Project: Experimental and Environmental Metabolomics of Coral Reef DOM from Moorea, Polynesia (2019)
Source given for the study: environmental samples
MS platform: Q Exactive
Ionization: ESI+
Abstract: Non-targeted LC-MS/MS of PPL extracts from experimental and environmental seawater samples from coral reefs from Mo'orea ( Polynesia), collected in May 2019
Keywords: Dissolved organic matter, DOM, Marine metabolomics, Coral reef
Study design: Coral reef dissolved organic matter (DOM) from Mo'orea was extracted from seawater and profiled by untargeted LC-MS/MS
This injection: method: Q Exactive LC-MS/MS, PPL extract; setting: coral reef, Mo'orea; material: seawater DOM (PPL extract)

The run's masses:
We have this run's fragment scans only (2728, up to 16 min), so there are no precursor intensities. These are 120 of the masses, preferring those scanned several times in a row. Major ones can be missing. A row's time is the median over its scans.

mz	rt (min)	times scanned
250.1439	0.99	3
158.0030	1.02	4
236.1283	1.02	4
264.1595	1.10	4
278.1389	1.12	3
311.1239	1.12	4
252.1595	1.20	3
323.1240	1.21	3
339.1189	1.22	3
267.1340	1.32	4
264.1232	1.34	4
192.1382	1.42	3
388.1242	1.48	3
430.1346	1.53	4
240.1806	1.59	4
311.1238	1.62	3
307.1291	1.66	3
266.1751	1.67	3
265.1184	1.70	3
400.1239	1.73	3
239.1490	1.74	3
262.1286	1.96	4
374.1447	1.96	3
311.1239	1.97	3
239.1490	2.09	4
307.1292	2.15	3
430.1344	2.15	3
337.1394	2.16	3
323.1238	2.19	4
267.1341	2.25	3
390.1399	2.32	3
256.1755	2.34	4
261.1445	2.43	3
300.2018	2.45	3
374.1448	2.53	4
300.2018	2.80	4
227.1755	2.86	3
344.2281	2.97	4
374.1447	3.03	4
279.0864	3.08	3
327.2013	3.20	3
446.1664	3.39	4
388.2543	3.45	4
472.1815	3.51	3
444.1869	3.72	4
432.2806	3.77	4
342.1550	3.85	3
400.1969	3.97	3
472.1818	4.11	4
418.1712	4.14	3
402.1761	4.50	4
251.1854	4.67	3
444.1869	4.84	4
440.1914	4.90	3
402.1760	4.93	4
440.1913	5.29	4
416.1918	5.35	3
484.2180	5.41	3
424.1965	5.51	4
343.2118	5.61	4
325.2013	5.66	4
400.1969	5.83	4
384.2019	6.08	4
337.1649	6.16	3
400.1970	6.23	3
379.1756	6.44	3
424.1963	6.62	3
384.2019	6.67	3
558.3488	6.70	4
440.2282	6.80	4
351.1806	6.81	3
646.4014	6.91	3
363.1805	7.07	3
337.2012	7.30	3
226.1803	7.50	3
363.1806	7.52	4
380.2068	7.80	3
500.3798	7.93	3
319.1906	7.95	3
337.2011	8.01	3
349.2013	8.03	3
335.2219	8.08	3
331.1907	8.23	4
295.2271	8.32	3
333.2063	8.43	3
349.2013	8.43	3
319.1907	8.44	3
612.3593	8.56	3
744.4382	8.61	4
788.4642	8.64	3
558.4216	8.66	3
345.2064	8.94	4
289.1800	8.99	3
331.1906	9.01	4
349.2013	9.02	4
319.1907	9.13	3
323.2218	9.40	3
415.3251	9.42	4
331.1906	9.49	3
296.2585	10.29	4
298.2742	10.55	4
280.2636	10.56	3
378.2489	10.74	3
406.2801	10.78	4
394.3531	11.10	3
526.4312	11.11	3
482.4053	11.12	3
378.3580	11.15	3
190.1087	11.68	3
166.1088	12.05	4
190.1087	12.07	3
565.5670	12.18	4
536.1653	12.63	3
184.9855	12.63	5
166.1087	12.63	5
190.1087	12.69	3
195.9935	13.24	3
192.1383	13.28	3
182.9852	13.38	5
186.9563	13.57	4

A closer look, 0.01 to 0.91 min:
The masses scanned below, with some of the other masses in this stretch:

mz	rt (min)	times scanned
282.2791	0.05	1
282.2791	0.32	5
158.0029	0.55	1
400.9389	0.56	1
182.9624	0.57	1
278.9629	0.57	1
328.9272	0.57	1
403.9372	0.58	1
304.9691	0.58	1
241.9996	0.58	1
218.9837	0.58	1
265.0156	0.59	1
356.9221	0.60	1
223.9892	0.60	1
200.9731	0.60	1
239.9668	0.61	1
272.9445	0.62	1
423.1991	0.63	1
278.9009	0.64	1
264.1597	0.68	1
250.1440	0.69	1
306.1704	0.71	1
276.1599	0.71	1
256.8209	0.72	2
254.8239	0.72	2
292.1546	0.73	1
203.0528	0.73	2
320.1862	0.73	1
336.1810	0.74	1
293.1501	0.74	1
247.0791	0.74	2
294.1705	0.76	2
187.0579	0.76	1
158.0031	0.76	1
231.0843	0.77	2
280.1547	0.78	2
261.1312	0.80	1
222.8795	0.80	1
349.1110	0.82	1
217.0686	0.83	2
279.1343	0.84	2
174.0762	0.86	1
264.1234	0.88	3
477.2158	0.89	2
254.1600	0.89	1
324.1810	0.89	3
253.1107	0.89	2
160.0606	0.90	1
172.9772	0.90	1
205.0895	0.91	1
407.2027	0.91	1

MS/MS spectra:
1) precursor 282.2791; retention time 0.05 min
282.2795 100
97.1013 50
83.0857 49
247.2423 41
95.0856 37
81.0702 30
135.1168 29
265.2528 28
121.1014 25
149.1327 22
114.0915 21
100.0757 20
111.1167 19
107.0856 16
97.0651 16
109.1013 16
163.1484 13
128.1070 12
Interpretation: A weak lead: FA 18:1 amide, C18H35NO, [M+H]+. Confidence 0.64.
Fragment ions:
- 81.0702 = C6H9+
- 83.0857 = C6H11+ loss of C12H25NO
- 95.0856 = C7H11+ loss of C11H25NO
- 97.0651 = C6H9O+ loss of C12H27N
- 97.1013 = C7H13+ loss of C11H23NO
- 100.0757 = C5H10NO+ loss of C13H26
- 107.0856 = C8H11+
- 109.1013 = C8H13+ loss of C10H23NO
- 111.1167 = C8H15+ loss of C10H21NO
- 114.0915 = C6H12NO+ loss of C12H24
- 121.1014 = C9H13+
- 128.1070 = C7H14NO+ loss of C11H22
- 135.1168 = C10H15+
- 149.1327 = C11H17+
- 247.2423 = C18H31+ loss of H2O + NH3
- 265.2528 = C18H33O+ loss of NH3
- 282.2795 = C18H36NO+ (precursor)

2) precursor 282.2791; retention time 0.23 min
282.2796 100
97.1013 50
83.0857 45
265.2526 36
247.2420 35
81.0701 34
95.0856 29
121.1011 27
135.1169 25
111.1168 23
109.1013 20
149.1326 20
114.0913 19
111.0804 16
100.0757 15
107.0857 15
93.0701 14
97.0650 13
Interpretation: A weak lead: FA 18:1 amide, C18H35NO, [M+H]+. Confidence 0.64.
Fragment ions:
- 81.0701 = C6H9+
- 83.0857 = C6H11+ loss of C12H25NO
- 93.0701 = C7H9+
- 95.0856 = C7H11+ loss of C11H25NO
- 97.0650 = C6H9O+ loss of C12H27N
- 97.1013 = C7H13+ loss of C11H23NO
- 100.0757 = C5H10NO+ loss of C13H26
- 107.0857 = C8H11+
- 109.1013 = C8H13+ loss of C10H23NO
- 111.0804 = C7H11O+ loss of C11H25N
- 111.1168 = C8H15+ loss of C10H21NO
- 114.0913 = C6H12NO+ loss of C12H24
- 121.1011 = C9H13+
- 135.1169 = C10H15+
- 149.1326 = C11H17+
- 247.2420 = C18H31+ loss of H2O + NH3
- 265.2526 = C18H33O+ loss of NH3
- 282.2796 = C18H36NO+ (precursor)

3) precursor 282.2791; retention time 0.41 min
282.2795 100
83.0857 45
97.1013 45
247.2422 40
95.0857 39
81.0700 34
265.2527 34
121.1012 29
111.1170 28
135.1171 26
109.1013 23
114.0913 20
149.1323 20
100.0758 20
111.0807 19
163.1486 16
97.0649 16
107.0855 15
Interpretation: A weak lead: FA 18:1 amide, C18H35NO, [M+H]+. Confidence 0.64.
Fragment ions:
- 81.0700 = C6H9+
- 83.0857 = C6H11+ loss of C12H25NO
- 95.0857 = C7H11+ loss of C11H25NO
- 97.0649 = C6H9O+ loss of C12H27N
- 97.1013 = C7H13+ loss of C11H23NO
- 100.0758 = C5H10NO+ loss of C13H26
- 107.0855 = C8H11+
- 109.1013 = C8H13+ loss of C10H23NO
- 111.0807 = C7H11O+ loss of C11H25N
- 111.1170 = C8H15+ loss of C10H21NO
- 114.0913 = C6H12NO+ loss of C12H24
- 121.1012 = C9H13+
- 135.1171 = C10H15+
- 149.1323 = C11H17+
- 247.2422 = C18H31+ loss of H2O + NH3
- 265.2527 = C18H33O+ loss of NH3
- 282.2795 = C18H36NO+ (precursor)

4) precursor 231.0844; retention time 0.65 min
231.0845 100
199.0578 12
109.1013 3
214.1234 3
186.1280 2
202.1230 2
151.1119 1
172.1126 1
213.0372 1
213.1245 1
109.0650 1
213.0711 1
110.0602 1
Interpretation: Best ion formula, uncertain: C8H16NaO6+. A better scan would help confirm this. Confidence 0.74.
Fragment ions:
- 109.0650 = C7H9O+
- 199.0578 = C7H12NaO5+ loss of CH4O
- 231.0845 = C8H16NaO6+ (precursor)

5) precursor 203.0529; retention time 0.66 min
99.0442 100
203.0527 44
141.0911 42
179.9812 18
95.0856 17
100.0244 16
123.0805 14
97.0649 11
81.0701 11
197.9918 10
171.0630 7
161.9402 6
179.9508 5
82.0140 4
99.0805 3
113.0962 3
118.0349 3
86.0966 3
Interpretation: Best ion formula, uncertain: C6H12NaO6+. Confidence 0.65.
Fragment ions:
- 99.0442 = C5H7O2+
- 203.0527 = C6H12NaO6+ (precursor)

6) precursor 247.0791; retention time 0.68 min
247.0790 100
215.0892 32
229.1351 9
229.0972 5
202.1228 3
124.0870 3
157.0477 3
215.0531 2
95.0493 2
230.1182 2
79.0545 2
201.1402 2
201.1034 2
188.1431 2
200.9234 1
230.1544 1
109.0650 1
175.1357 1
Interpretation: Best ion formula, uncertain: C8H16NaO7+.

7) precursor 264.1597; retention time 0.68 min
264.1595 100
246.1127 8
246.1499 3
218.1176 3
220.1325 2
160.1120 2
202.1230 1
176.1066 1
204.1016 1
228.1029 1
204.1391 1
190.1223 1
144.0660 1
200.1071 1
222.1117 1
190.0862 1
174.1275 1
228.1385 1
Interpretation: Composition C15H22NO3+; not identified further. Confidence 0.95.
Fragment ions:
- 144.0660 = C6H10NO3+ loss of C9H12
- 160.1120 = C11H14N+ loss of C4H8O3
- 174.1275 = C12H16N+ loss of C3H6O3
- 176.1066 = C11H14NO+ loss of C4H8O2
- 190.0862 = C11H12NO2+ loss of C4H10O
- 190.1223 = C12H16NO+ loss of C3H6O2
- 200.1071 = C13H14NO+
- 202.1230 = C13H16NO+ loss of C2H6O2
- 204.1016 = C12H14NO2+ loss of C3H8O
- 204.1391 = C13H18NO+ loss of C2H4O2
- 218.1176 = C13H16NO2+ loss of C2H6O
- 220.1325 = C13H18NO2+ loss of C2H4O
- 228.1385 = C15H18NO+ loss of 2 H2O
- 246.1499 = C15H20NO2+ loss of H2O
- 264.1595 = C15H22NO3+ (precursor)

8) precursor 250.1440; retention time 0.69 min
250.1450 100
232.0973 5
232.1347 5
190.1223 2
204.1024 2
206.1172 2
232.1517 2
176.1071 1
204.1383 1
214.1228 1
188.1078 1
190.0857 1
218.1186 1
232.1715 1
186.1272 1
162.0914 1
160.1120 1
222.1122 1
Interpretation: Composition C14H20NO3+; not identified further. Confidence 0.95.
Fragment ions:
- 160.1120 = C11H14N+ loss of C3H6O3
- 162.0914 = C10H12NO+ loss of C4H8O2
- 176.1071 = C11H14NO+ loss of C3H6O2
- 186.1272 = C13H16N+ loss of CH2O2 + H2O
- 188.1078 = C12H14NO+ loss of C2H6O2
- 190.0857 = C11H12NO2+ loss of C3H8O
- 190.1223 = C12H16NO+ loss of C2H4O2
- 204.1024 = C12H14NO2+ loss of C2H6O
- 204.1383 = C13H18NO+ loss of CH2O2
- 206.1172 = C12H16NO2+ loss of C2H4O
- 214.1228 = C14H16NO+ loss of 2 H2O
- 218.1186 = C13H16NO2+ loss of CH4O
- 222.1122 = C12H16NO3+ loss of C2H4
- 250.1450 = C14H20NO3+ (precursor)

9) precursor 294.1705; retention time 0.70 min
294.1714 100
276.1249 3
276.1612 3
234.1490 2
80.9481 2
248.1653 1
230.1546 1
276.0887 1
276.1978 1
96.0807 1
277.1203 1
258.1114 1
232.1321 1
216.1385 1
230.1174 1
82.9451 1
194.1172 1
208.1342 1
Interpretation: Composition C16H24NO4+; not identified further. A better scan would help confirm this.

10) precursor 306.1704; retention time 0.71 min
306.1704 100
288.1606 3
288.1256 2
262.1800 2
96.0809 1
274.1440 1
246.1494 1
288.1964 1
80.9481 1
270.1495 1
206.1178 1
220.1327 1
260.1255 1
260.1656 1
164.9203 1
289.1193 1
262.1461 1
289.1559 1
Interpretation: Composition C17H24NO4+; not identified further. A better scan would help confirm this. Confidence 0.98.
Fragment ions:
- 96.0809 = C6H10N+
- 206.1178 = C12H16NO2+ loss of C5H8O2
- 220.1327 = C13H18NO2+ loss of C4H6O2
- 246.1494 = C15H20NO2+ loss of C2H4O2
- 260.1656 = C16H22NO2+ loss of CH2O2
- 262.1800 = C16H24NO2+ loss of CO2
- 270.1495 = C17H20NO2+ loss of 2 H2O
- 274.1440 = C16H20NO3+ loss of CH4O
- 288.1606 = C17H22NO3+ loss of H2O
- 306.1704 = C17H24NO4+ (precursor)

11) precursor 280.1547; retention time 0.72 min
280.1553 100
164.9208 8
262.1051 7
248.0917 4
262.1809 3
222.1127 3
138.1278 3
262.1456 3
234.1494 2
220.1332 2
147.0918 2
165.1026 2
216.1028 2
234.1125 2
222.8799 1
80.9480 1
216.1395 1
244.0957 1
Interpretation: Composition C15H22NO4+; not identified further. A better scan would help confirm this.

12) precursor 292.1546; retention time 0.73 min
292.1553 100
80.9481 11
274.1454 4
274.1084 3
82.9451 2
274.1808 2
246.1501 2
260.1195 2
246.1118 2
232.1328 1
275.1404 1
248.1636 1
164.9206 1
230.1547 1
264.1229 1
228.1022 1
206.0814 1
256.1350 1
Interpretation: Best ion formula, uncertain: C16H22NO4+. A better scan would help confirm this.

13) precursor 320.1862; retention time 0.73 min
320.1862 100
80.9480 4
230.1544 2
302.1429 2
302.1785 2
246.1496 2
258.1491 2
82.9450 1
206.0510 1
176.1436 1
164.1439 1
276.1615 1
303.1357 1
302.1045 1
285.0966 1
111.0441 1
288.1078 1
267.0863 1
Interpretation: Best ion formula, uncertain: C18H26NO4+. A better scan would help confirm this.

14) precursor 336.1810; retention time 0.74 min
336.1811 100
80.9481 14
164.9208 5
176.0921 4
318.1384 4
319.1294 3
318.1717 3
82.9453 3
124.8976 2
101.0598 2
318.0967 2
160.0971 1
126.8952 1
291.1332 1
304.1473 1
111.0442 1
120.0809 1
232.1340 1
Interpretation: Best ion formula, uncertain: C18H26NO5+. A better scan would help confirm this.

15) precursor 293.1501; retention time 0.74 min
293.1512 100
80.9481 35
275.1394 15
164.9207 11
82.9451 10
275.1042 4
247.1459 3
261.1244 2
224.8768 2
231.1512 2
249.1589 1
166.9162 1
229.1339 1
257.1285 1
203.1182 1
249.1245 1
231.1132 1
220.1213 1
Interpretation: Composition C15H21N2O4+; not identified further. A better scan would help confirm this.

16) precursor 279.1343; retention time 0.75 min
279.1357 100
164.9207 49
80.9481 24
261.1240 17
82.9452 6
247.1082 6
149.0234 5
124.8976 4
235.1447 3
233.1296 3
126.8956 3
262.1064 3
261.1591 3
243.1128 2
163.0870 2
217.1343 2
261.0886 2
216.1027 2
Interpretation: Best ion formula, uncertain: C14H19N2O4+. A better scan would help confirm this.

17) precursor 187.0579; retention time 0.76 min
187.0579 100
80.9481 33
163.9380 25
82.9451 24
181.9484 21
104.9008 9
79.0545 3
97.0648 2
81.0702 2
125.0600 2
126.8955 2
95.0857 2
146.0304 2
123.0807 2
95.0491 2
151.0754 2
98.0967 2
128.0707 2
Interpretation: Best ion formula, uncertain: C6H12NaO5+. A better scan would help confirm this. Some main peaks are unassigned, so the spectrum may be mixed.

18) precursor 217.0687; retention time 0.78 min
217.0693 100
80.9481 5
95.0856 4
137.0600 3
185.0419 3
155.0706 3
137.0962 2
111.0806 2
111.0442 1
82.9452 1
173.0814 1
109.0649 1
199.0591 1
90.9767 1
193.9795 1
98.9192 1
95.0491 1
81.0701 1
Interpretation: Best ion formula, uncertain: C7H14NaO6+. A better scan would help confirm this.

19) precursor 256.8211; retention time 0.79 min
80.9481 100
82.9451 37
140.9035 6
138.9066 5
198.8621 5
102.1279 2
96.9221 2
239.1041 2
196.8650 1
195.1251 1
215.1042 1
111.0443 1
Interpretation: Reads as inorganic or metal-containing ion. Confidence 0.80.

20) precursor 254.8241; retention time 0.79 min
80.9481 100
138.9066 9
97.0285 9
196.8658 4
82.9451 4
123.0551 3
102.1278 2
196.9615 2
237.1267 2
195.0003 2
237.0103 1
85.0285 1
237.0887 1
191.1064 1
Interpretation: Probably not a sample metabolite as such: salt cluster ion, Cl4Na5+. Confidence 0.96.

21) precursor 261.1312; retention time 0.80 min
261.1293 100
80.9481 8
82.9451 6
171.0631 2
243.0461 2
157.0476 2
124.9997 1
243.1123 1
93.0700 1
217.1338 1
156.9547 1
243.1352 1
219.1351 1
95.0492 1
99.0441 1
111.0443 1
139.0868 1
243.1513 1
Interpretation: By mass alone: 139.0868 C7H11N2O+, 95.0492 C6H7O+, 93.0700 C7H9+.

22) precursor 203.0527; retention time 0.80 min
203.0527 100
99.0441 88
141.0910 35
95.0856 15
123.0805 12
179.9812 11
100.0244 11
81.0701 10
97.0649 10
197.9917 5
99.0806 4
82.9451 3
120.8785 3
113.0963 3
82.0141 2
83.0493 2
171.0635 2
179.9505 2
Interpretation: Best ion formula, uncertain: C6H12NaO6+. Confidence 0.65.
Fragment ions:
- 99.0441 = C5H7O2+
- 203.0527 = C6H12NaO6+ (precursor)

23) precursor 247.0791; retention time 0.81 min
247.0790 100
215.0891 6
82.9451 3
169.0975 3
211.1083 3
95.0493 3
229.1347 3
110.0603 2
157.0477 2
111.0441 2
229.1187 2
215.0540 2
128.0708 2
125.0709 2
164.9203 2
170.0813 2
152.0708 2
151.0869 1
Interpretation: Best ion formula, uncertain: C8H16NaO7+.

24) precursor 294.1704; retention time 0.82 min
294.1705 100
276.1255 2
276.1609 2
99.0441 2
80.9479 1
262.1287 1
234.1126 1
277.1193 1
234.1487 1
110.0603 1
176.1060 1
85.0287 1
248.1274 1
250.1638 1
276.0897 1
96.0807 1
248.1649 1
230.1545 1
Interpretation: Composition C16H24NO4+; not identified further. A better scan would help confirm this. Confidence 0.93.
Fragment ions:
- 85.0287 = C4H5O2+
- 96.0807 = C6H10N+ loss of C10H14O4
- 99.0441 = C5H7O2+ loss of C11H17NO2
- 110.0603 = C6H8NO+ loss of C10H16O3
- 230.1545 = C15H20NO+ loss of CH2O2 + H2O
- 234.1126 = C13H16NO3+ loss of C3H8O
- 234.1487 = C14H20NO2+ loss of C2H4O2
- 248.1274 = C14H18NO3+ loss of C2H6O
- 248.1649 = C15H22NO2+ loss of CH2O2
- 294.1705 = C16H24NO4+ (precursor)

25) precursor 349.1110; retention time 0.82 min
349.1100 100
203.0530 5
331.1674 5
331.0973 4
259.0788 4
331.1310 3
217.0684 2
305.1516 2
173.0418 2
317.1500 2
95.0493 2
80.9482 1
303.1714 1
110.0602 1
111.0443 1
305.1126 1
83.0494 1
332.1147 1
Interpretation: Neutral losses: C5H8O4 to 217.0684, C6H10O4 to 203.0530. By mass alone: 111.0443 C6H7O2+, 110.0602 C6H8NO+, 95.0493 C6H7O+, 83.0494 C5H7O+.

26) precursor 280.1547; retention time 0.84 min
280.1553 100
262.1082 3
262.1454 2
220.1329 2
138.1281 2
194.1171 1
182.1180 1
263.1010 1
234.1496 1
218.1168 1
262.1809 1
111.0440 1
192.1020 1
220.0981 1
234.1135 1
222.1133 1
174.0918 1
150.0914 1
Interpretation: Best ion formula, uncertain: C15H22NO4+. A better scan would help confirm this. Confidence 0.87.
Fragment ions:
- 111.0440 = C6H7O2+ loss of C9H15NO2
- 138.1281 = C9H16N+ loss of C6H6O4
- 150.0914 = C9H12NO+ loss of C6H10O3
- 174.0918 = C11H12NO+ loss of C4H10O3
- 182.1180 = C10H16NO2+ loss of C5H6O2
- 192.1020 = C11H14NO2+ loss of C4H8O2
- 194.1171 = C11H16NO2+ loss of C4H6O2
- 220.1329 = C13H18NO2+ loss of C2H4O2
- 222.1133 = C12H16NO3+ loss of C3H6O
- 234.1135 = C13H16NO3+ loss of C2H6O
- 234.1496 = C14H20NO2+ loss of CH2O2
- 280.1553 = C15H22NO4+ (precursor)

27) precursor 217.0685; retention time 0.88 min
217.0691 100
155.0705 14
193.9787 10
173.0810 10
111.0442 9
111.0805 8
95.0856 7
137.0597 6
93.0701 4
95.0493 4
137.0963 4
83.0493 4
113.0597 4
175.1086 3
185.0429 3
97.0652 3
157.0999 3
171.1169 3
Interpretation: Best ion formula, uncertain: C7H14NaO6+. A better scan would help confirm this.

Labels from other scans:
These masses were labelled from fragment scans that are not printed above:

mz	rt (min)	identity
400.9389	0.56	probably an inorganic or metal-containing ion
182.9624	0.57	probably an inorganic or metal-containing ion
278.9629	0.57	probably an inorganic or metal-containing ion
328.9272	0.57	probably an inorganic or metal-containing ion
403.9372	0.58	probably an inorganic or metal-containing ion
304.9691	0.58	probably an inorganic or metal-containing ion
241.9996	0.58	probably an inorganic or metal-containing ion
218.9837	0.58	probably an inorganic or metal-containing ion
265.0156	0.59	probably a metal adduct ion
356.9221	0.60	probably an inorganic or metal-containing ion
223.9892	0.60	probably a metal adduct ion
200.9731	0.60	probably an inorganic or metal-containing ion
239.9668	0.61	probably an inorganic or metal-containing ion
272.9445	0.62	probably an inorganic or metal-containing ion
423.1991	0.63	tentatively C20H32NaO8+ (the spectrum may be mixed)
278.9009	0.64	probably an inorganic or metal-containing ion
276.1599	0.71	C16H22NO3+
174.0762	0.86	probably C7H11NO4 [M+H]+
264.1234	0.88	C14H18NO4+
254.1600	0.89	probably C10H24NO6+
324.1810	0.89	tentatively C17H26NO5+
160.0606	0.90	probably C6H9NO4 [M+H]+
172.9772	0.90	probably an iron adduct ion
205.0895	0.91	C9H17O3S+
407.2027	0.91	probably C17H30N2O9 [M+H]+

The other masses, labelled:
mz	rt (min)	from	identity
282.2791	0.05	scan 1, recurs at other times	tentatively FA 18:1 amide, C18H35NO [M+H]+, usually a lab contaminant (perhaps background, or a peak's tail)
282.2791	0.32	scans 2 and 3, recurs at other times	tentatively FA 18:1 amide, C18H35NO [M+H]+, usually a lab contaminant (perhaps background, or a peak's tail)
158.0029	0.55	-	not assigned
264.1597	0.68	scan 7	C15H22NO3+
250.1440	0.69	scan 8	C14H20NO3+
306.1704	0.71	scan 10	probably C17H24NO4+
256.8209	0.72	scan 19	probably an inorganic or metal-containing ion
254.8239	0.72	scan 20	probably a salt cluster ion
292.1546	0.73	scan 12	tentatively C16H22NO4+
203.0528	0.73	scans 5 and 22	tentatively C6H12NaO6+
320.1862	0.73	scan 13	tentatively C18H26NO4+
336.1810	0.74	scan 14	tentatively C18H26NO5+
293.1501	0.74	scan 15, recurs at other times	probably C15H21N2O4+ (perhaps background, or a peak's tail)
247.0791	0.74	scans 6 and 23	tentatively C8H16NaO7+
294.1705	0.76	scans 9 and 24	probably C16H24NO4+
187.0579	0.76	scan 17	tentatively C6H12NaO5+ (the spectrum may be mixed)
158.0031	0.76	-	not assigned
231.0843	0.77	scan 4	tentatively C8H16NaO6+
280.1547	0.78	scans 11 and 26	probably C15H22NO4+
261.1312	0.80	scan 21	not assigned
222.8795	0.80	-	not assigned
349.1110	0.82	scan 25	not assigned
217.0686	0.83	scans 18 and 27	tentatively C7H14NaO6+
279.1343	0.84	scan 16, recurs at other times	tentatively C14H19N2O4+ (perhaps background, or a peak's tail)
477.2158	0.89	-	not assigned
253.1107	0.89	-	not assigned